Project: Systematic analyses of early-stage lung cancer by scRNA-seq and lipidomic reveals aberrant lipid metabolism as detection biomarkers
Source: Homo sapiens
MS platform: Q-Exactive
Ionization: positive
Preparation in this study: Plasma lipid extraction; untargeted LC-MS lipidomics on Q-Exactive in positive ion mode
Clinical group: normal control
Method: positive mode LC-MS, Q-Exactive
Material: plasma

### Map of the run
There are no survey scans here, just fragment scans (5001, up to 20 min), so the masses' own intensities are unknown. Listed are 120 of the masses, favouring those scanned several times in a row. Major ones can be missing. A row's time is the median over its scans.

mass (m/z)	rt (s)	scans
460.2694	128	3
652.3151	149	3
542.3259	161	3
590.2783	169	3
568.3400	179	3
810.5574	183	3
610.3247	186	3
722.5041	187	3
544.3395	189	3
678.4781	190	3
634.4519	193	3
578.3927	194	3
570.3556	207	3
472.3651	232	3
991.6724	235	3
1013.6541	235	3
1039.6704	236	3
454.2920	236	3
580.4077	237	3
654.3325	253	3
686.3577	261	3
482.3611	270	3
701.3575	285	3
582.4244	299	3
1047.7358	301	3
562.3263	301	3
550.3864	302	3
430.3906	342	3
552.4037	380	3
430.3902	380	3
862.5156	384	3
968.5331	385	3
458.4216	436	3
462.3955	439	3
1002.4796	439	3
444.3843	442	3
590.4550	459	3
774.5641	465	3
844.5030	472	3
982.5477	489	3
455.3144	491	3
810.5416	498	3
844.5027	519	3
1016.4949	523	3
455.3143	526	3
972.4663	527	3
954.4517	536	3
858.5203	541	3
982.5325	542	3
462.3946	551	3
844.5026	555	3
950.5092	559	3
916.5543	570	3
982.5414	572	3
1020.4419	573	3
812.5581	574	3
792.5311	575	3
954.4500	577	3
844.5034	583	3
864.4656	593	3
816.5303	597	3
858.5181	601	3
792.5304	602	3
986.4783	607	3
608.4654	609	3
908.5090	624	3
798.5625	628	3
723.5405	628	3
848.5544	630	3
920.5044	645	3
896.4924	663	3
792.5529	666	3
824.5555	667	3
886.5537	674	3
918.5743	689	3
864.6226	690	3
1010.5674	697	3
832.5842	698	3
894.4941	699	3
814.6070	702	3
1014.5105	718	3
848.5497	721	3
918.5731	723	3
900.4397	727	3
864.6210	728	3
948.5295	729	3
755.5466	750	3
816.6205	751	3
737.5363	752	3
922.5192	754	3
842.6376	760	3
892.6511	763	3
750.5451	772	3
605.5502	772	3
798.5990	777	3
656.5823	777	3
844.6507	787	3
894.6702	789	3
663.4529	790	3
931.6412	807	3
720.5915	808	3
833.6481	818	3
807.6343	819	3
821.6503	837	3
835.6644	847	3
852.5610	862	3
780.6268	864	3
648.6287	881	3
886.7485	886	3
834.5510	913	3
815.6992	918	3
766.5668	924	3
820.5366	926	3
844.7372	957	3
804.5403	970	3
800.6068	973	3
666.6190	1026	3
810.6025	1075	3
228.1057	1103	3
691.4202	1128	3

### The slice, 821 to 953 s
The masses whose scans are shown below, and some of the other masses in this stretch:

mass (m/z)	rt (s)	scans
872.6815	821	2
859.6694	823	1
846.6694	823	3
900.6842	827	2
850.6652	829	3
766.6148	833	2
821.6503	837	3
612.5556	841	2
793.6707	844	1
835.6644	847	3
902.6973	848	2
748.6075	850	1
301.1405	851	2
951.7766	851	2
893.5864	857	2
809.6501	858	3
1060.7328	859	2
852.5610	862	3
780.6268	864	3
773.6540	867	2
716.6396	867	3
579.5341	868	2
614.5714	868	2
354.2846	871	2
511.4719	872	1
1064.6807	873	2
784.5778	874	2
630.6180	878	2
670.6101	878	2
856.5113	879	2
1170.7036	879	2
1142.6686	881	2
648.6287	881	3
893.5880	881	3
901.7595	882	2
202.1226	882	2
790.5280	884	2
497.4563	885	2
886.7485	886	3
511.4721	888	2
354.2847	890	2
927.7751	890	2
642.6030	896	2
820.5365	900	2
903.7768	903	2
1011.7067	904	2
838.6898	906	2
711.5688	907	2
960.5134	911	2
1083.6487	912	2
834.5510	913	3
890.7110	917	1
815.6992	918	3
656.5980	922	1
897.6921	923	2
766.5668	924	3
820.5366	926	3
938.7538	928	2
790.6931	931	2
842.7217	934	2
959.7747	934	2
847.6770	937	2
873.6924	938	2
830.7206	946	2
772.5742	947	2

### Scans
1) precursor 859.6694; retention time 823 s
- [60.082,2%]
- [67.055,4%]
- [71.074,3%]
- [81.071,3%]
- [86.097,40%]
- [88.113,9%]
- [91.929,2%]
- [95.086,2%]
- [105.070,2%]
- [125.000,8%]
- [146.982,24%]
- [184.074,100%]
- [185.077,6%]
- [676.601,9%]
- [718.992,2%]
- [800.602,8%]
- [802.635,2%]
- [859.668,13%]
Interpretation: Likely the lipid SM 46:7;O2 (C51H91N2O6P, [M+H]+). Estimated probability 0.74.
Peak formulas, by exact mass:
  86.097: C5H12N+
  88.113: C5H14N+
  800.602: C48H83NO6P+
  859.668: C51H92N2O6P+ precursor

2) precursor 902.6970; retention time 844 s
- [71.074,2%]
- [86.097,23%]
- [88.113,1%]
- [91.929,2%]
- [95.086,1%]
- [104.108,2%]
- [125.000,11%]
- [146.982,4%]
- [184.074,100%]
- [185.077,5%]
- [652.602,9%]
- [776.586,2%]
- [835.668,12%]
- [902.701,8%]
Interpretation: Ion C54H97NO7P+, likely [M+H]+ of C54H96NO7P; structure open. Estimated probability 0.86.
Peak formulas, by exact mass:
  86.097: C5H12N+
  125.000: C2H6O4P+
  835.668: C50H92O7P+
  902.701: C54H97NO7P+ precursor

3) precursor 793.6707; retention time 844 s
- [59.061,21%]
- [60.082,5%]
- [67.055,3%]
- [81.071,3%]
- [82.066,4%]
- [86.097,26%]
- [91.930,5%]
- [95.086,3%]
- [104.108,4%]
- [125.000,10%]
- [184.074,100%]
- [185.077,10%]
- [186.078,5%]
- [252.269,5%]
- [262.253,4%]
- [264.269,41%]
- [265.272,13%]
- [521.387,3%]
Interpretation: By mass alone: 86.097 C5H12N+, 59.061 C2H7N2+. Formula: undetermined. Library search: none.

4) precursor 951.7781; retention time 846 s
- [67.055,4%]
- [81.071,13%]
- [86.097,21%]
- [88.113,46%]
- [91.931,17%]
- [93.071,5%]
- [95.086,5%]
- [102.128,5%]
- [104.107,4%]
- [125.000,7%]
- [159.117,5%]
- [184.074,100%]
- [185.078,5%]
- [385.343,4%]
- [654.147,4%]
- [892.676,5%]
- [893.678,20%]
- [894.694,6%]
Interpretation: By mass alone: 95.086 C7H11+, 88.113 C5H14N+, 86.097 C5H12N+, 81.071 C6H9+. Formula: undetermined. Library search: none.

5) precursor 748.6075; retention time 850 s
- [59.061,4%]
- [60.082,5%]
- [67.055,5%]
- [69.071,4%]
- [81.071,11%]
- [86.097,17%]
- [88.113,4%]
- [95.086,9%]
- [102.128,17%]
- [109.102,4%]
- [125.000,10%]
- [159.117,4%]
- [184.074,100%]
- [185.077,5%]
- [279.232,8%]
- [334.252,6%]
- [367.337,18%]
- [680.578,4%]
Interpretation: By mass alone: 102.128 C6H16N+, 95.086 C7H11+, 86.097 C5H12N+, 81.071 C6H9+, 60.082 C3H10N+. Formula: undetermined. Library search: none.

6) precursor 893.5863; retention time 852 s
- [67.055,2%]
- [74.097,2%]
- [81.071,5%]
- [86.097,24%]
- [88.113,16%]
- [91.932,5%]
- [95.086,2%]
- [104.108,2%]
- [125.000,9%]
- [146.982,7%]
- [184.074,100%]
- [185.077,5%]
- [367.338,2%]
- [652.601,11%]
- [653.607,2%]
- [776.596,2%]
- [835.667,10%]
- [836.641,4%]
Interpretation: By mass alone: 88.113 C5H14N+, 86.097 C5H12N+, 81.071 C6H9+. Formula: undetermined. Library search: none.

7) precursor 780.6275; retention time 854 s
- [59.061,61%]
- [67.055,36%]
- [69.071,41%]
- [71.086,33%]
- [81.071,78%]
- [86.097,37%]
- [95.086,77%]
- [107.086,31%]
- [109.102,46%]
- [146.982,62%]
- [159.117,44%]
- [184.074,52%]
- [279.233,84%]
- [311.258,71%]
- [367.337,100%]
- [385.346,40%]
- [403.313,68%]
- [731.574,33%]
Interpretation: By mass alone: 109.102 C8H13+, 107.086 C8H11+, 95.086 C7H11+, 86.097 C5H12N+, 81.071 C6H9+, 71.086 C5H11+, 69.071 C5H9+, 67.055 C5H7+, 59.061 C2H7N2+. Formula: undetermined. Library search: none.

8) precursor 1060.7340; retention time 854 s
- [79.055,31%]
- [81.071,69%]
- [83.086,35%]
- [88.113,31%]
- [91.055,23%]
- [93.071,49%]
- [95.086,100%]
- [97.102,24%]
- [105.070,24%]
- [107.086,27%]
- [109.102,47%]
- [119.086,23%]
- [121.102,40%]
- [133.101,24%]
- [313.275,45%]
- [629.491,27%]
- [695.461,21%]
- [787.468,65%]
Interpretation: By mass alone: 121.102 C9H13+, 119.086 C9H11+, 109.102 C8H13+, 107.086 C8H11+, 105.070 C8H9+, 97.102 C7H13+, 95.086 C7H11+, 93.071 C7H9+, 91.055 C7H7+, 88.113 C5H14N+, 83.086 C6H11+, 81.071 C6H9+, 79.055 C6H7+. Possible markers: 91.055 (benzyl or tropylium). Formula: undetermined. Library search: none.

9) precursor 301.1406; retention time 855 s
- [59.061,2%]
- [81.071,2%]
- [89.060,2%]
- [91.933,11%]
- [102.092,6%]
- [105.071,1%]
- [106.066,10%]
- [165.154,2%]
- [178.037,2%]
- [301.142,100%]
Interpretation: Tentative composition C16H22NaO4+. May be an in-source fragment.

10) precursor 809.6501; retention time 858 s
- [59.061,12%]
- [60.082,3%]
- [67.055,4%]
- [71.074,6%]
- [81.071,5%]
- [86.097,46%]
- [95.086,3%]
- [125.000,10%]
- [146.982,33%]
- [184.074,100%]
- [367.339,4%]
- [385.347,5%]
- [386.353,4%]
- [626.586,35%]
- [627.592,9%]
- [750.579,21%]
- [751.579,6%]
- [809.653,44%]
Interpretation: Tentative composition C45H91N2NaO6P+. Estimated probability 0.58.
Peak formulas, by exact mass:
  59.061: C2H7N2+
  81.071: C6H9+
  86.097: C5H12N+
  750.579: C42H82NNaO6P+
  751.579: C41H81N2NaO6P+
  809.653: C45H91N2NaO6P+ precursor

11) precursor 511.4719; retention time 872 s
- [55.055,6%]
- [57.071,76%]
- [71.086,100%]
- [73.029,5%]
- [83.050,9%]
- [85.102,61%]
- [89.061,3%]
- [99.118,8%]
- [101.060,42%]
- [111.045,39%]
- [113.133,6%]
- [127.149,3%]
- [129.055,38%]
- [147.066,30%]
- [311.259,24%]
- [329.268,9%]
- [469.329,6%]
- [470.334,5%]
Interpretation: Ion formula C32H63O4+; adduct and structure open. Estimated probability 0.99.
Peak formulas, by exact mass:
  55.055: C4H7+
  57.071: C4H9+
  71.086: C5H11+
  73.029: C3H5O2+
  83.050: C5H7O+
  85.102: C6H13+
  99.118: C7H15+
  101.060: C5H9O2+
  111.045: C6H7O2+
  113.133: C8H17+
  129.055: C6H9O3+
  147.066: C6H11O4+
  311.259: C19H35O3+
  329.268: C19H37O4+

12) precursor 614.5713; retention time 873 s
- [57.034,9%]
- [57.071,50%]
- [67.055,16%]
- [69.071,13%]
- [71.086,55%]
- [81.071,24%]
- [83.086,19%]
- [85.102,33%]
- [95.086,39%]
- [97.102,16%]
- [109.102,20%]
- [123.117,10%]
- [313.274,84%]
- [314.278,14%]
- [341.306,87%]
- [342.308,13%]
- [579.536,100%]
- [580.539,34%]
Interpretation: DG 16:0_18:0, C37H72O5, [M+NH4]+; diacylglycerol by its class-specific fragments. The spectrum gives chain length, not branching or attachment site.
Peak formulas, by exact mass:
  57.034: C3H5O+
  57.071: C4H9+
  67.055: C5H7+
  69.071: C5H9+
  71.086: C5H11+
  81.071: C6H9+
  83.086: C6H11+
  85.102: C6H13+
  95.086: C7H11+
  97.102: C7H13+
  109.102: C8H13+
  123.117: C9H15+
  313.274: C19H37O3+
  341.306: C21H41O3+
  579.536: C37H71O4+

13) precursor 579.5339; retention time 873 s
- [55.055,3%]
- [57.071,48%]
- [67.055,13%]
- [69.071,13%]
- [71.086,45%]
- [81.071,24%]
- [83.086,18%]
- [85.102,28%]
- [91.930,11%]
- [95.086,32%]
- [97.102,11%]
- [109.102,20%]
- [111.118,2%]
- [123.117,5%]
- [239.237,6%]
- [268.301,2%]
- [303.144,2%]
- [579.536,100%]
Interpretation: Elutes with scan 12, and together they fit one molecule, C37H72O5, as [M+NH4]+ there and [M+H-H2O]+ here. The ion is then C37H71O4+.
Peak formulas, by exact mass:
  55.055: C4H7+
  57.071: C4H9+
  67.055: C5H7+
  69.071: C5H9+
  71.086: C5H11+
  81.071: C6H9+
  83.086: C6H11+
  85.102: C6H13+
  95.086: C7H11+
  97.102: C7H13+
  109.102: C8H13+
  123.117: C9H15+
  239.237: C16H31O+
  579.536: C37H71O4+ precursor

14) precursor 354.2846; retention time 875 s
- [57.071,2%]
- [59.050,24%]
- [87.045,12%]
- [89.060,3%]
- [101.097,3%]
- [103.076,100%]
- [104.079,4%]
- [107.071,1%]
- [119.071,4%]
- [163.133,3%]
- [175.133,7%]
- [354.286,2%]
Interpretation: Ion C17H40NO6+, likely [M+NH4]+ of C17H36O6; structure open. Estimated probability 0.95. Likely class: Organooxygen compounds.
Structure candidates for C17H36O6 [M+NH4]+, most likely first:
  CCCCOCCOCCOCOCCOCCOCCCC 42%
  none of these 58%
Peak formulas, by exact mass:
  59.050: C3H7O+
  87.045: C4H7O2+
  103.076: C5H11O2+
  175.133: C9H19O3+
  354.286: C17H40NO6+ precursor

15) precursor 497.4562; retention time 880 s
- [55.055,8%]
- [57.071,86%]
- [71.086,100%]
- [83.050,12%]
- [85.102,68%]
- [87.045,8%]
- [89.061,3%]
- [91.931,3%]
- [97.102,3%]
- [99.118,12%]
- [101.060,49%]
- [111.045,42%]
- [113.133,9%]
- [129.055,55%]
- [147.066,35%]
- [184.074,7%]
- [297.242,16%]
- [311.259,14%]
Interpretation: Ion formula C31H61O4+; adduct and structure open. Estimated probability 0.99. Likely class: Fatty Acyls.
Peak formulas, by exact mass:
  55.055: C4H7+
  57.071: C4H9+
  71.086: C5H11+
  83.050: C5H7O+
  85.102: C6H13+
  87.045: C4H7O2+
  99.118: C7H15+
  101.060: C5H9O2+
  111.045: C6H7O2+
  113.133: C8H17+
  129.055: C6H9O3+
  147.066: C6H11O4+
  297.242: C18H33O3+
  311.259: C19H35O3+

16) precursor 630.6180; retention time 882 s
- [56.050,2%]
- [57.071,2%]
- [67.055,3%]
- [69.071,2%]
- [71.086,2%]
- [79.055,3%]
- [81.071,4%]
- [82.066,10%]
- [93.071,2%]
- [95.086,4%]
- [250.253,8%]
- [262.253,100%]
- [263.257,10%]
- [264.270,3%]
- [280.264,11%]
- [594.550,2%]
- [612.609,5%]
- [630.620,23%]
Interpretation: Ion formula C42H80NO2+; adduct and structure open. Estimated probability 1.00. Likely class: Fatty Acyls.
Peak formulas, by exact mass:
  82.066: C5H8N+
  95.086: C7H11+
  250.253: C17H32N+
  262.253: C18H32N+
  280.264: C18H34NO+
  612.609: C42H78NO+
  630.620: C42H80NO2+ precursor

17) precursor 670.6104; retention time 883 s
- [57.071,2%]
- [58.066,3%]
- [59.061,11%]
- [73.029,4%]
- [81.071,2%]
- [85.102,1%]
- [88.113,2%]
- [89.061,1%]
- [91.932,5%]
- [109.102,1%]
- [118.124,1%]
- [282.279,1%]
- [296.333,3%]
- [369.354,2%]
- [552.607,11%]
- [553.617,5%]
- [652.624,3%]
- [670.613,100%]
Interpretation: Lipid Cer 42:2;O2 (C42H81NO3, [M+Na]+); chains and positions are not fixed. This ion alone may not settle the call. Estimated probability 0.91.
Peak formulas, by exact mass:
  57.071: C4H9+
  58.066: C3H8N+
  73.029: C3H5O2+
  81.071: C6H9+
  85.102: C6H13+
  88.113: C5H14N+
  109.102: C8H13+
  118.124: C6H16NO+
  282.279: C18H36NO+
  296.333: C20H42N+
  552.607: C37H78NO+
  670.613: C42H81NNaO3+ precursor

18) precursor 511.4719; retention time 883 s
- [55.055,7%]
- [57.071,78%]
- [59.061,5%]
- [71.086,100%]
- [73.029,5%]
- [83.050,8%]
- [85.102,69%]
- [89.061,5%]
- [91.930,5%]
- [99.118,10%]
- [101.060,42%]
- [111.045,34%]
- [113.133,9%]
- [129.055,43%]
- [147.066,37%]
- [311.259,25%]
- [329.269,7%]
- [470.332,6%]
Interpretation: Ion formula C32H63O4+; adduct and structure open. Estimated probability 0.99. Likely class: Fatty Acyls.
Peak formulas, by exact mass:
  55.055: C4H7+
  57.071: C4H9+
  71.086: C5H11+
  73.029: C3H5O2+
  83.050: C5H7O+
  85.102: C6H13+
  99.118: C7H15+
  101.060: C5H9O2+
  111.045: C6H7O2+
  113.133: C8H17+
  129.055: C6H9O3+
  147.066: C6H11O4+
  311.259: C19H35O3+
  329.269: C19H37O4+

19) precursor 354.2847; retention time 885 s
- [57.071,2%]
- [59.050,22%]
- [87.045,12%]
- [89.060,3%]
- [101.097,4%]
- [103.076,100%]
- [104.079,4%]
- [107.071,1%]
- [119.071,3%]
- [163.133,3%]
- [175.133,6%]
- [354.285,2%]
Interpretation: Ion C17H40NO6+, likely [M+NH4]+ of C17H36O6; structure open. Estimated probability 0.95. Likely class: Organooxygen compounds.
Structure candidates for C17H36O6 [M+NH4]+, most likely first:
  CCCCOCCOCCOCOCCOCCOCCCC 42%
  none of these 58%
Peak formulas, by exact mass:
  59.050: C3H7O+
  87.045: C4H7O2+
  103.076: C5H11O2+
  175.133: C9H19O3+
  354.285: C17H40NO6+ precursor

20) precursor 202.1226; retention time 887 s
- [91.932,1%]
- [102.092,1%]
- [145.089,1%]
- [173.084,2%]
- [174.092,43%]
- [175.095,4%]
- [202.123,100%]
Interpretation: Ion formula C13H16NO+; adduct and structure open. Estimated probability 1.00.
Peak formulas, by exact mass:
  174.092: C11H12NO+
  202.123: C13H16NO+ precursor

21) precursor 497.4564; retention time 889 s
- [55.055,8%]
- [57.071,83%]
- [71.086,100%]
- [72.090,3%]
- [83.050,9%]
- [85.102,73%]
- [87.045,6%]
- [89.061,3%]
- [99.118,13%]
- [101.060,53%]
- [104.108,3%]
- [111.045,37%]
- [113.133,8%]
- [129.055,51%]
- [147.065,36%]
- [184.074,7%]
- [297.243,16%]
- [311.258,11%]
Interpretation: Ion formula C31H61O4+; adduct and structure open. Estimated probability 0.99. Likely class: Fatty Acyls.
Peak formulas, by exact mass:
  55.055: C4H7+
  57.071: C4H9+
  71.086: C5H11+
  83.050: C5H7O+
  85.102: C6H13+
  87.045: C4H7O2+
  99.118: C7H15+
  101.060: C5H9O2+
  111.045: C6H7O2+
  113.133: C8H17+
  129.055: C6H9O3+
  147.065: C6H11O4+
  297.243: C18H33O3+
  311.258: C19H35O3+

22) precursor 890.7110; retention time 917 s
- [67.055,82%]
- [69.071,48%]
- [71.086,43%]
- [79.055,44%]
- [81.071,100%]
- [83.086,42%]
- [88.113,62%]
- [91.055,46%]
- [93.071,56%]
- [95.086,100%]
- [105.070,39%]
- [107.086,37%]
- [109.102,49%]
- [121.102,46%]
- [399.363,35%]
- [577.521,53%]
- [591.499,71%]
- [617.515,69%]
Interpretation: By mass alone: 121.102 C9H13+, 109.102 C8H13+, 107.086 C8H11+, 105.070 C8H9+, 95.086 C7H11+, 93.071 C7H9+, 91.055 C7H7+, 88.113 C5H14N+, 83.086 C6H11+, 81.071 C6H9+, 79.055 C6H7+, 71.086 C5H11+, 69.071 C5H9+, 67.055 C5H7+. Possible markers: 91.055 (benzyl or tropylium). Formula: undetermined. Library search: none.

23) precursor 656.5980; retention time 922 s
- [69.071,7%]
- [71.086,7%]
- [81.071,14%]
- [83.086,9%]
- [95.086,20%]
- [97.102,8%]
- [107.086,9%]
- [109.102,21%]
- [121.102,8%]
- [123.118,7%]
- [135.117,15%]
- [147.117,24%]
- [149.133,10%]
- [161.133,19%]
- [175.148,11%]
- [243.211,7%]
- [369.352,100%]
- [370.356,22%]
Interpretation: Formula candidates: C43H78NO3+ 0.78. If C43H78NO3+: assigned ions: 369.352 C27H45+, 243.211 C18H27+, 175.148 C13H19+, 161.133 C12H17+, 149.133 C11H17+, 147.117 C11H15+, 135.117 C10H15+, 123.118 C9H15+, 121.102 C9H13+, 109.102 C8H13+, 107.086 C8H11+, 97.102 C7H13+, 95.086 C7H11+, 83.086 C6H11+, 81.071 C6H9+, 71.086 C5H11+, 69.071 C5H9+. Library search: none.

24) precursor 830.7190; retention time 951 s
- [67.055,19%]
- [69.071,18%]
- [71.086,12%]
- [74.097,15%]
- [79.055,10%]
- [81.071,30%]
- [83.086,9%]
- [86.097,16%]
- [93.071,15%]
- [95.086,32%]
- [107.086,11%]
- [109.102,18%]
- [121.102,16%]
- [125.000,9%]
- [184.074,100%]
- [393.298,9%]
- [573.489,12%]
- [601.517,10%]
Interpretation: By mass alone: 121.102 C9H13+, 109.102 C8H13+, 107.086 C8H11+, 95.086 C7H11+, 93.071 C7H9+, 86.097 C5H12N+, 83.086 C6H11+, 81.071 C6H9+, 79.055 C6H7+, 74.097 C4H12N+, 71.086 C5H11+, 69.071 C5H9+, 67.055 C5H7+. Formula: undetermined. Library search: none.

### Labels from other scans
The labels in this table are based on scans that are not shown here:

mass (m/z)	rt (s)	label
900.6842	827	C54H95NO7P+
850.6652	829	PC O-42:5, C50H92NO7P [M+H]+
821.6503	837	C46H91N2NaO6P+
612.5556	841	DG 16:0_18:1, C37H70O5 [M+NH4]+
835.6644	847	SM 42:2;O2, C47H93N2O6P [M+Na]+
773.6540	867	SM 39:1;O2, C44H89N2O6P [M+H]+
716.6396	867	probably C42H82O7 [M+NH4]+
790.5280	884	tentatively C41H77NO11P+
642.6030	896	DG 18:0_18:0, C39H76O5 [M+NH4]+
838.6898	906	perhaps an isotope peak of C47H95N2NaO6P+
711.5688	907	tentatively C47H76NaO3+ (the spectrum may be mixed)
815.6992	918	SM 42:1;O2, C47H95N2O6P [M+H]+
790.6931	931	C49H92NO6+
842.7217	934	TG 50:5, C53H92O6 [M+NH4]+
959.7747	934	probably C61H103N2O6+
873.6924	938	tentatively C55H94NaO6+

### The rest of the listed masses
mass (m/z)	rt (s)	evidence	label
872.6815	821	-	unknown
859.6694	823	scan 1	likely SM 46:7;O2, C51H91N2O6P [M+H]+
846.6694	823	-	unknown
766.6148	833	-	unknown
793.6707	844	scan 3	unknown
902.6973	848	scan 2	probably C54H96NO7P [M+H]+
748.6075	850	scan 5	unknown
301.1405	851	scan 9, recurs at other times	tentatively C16H22NaO4+ (perhaps background, or a peak's tail)
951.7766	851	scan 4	unknown
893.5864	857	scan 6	unknown
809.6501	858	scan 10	tentatively C45H91N2NaO6P+
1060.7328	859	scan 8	unknown
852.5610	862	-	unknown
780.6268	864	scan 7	unknown
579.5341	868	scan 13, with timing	probably [M+H-H2O]+ of the molecule that gives 614.5714 (DG 16:0_18:0)
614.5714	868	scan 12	DG 16:0_18:0, C37H72O5 [M+NH4]+
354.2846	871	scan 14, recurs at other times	probably C17H36O6 [M+NH4]+ (perhaps background, or a peak's tail)
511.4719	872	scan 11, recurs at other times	C32H63O4+ (perhaps background, or a peak's tail)
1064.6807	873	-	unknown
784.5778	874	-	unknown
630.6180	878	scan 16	C42H80NO2+
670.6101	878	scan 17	likely Cer 42:2;O2, C42H81NO3 [M+Na]+
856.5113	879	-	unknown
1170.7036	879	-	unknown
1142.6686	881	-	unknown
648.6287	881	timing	probably [M+H]+ of the molecule that gives 670.6101 (likely Cer 42:2;O2)
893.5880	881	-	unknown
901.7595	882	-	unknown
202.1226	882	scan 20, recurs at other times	C13H16NO+ (perhaps background, or a peak's tail)
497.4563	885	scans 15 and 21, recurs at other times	C31H61O4+ (perhaps background, or a peak's tail)
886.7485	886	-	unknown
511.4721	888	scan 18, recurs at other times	C32H63O4+ (perhaps background, or a peak's tail)
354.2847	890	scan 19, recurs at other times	probably C17H36O6 [M+NH4]+ (perhaps background, or a peak's tail)
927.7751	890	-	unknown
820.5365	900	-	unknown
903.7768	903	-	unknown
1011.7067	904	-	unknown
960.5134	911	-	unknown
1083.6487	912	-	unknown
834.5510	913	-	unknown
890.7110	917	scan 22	unknown
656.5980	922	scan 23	unknown
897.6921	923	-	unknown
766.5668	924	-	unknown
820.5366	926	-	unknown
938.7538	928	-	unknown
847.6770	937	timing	probably [M+Na]+ of the molecule that gives 842.7217 (TG 50:5)
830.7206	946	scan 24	unknown
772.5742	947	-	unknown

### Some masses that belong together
- At 868 s, 2 masses probably come from one molecule, DG 16:0_18:0 (C37H72O5): 614.5714 [M+NH4]+ and 579.5341 [M+H-H2O]+.
- At 878 s, 2 masses probably come from one molecule, likely Cer 42:2;O2 (C42H81NO3): 670.6101 [M+Na]+ and 648.6287 [M+H]+.
- At 934 s, 2 masses probably come from one molecule, TG 50:5 (C53H92O6): 842.7217 [M+NH4]+ and 847.6770 [M+Na]+.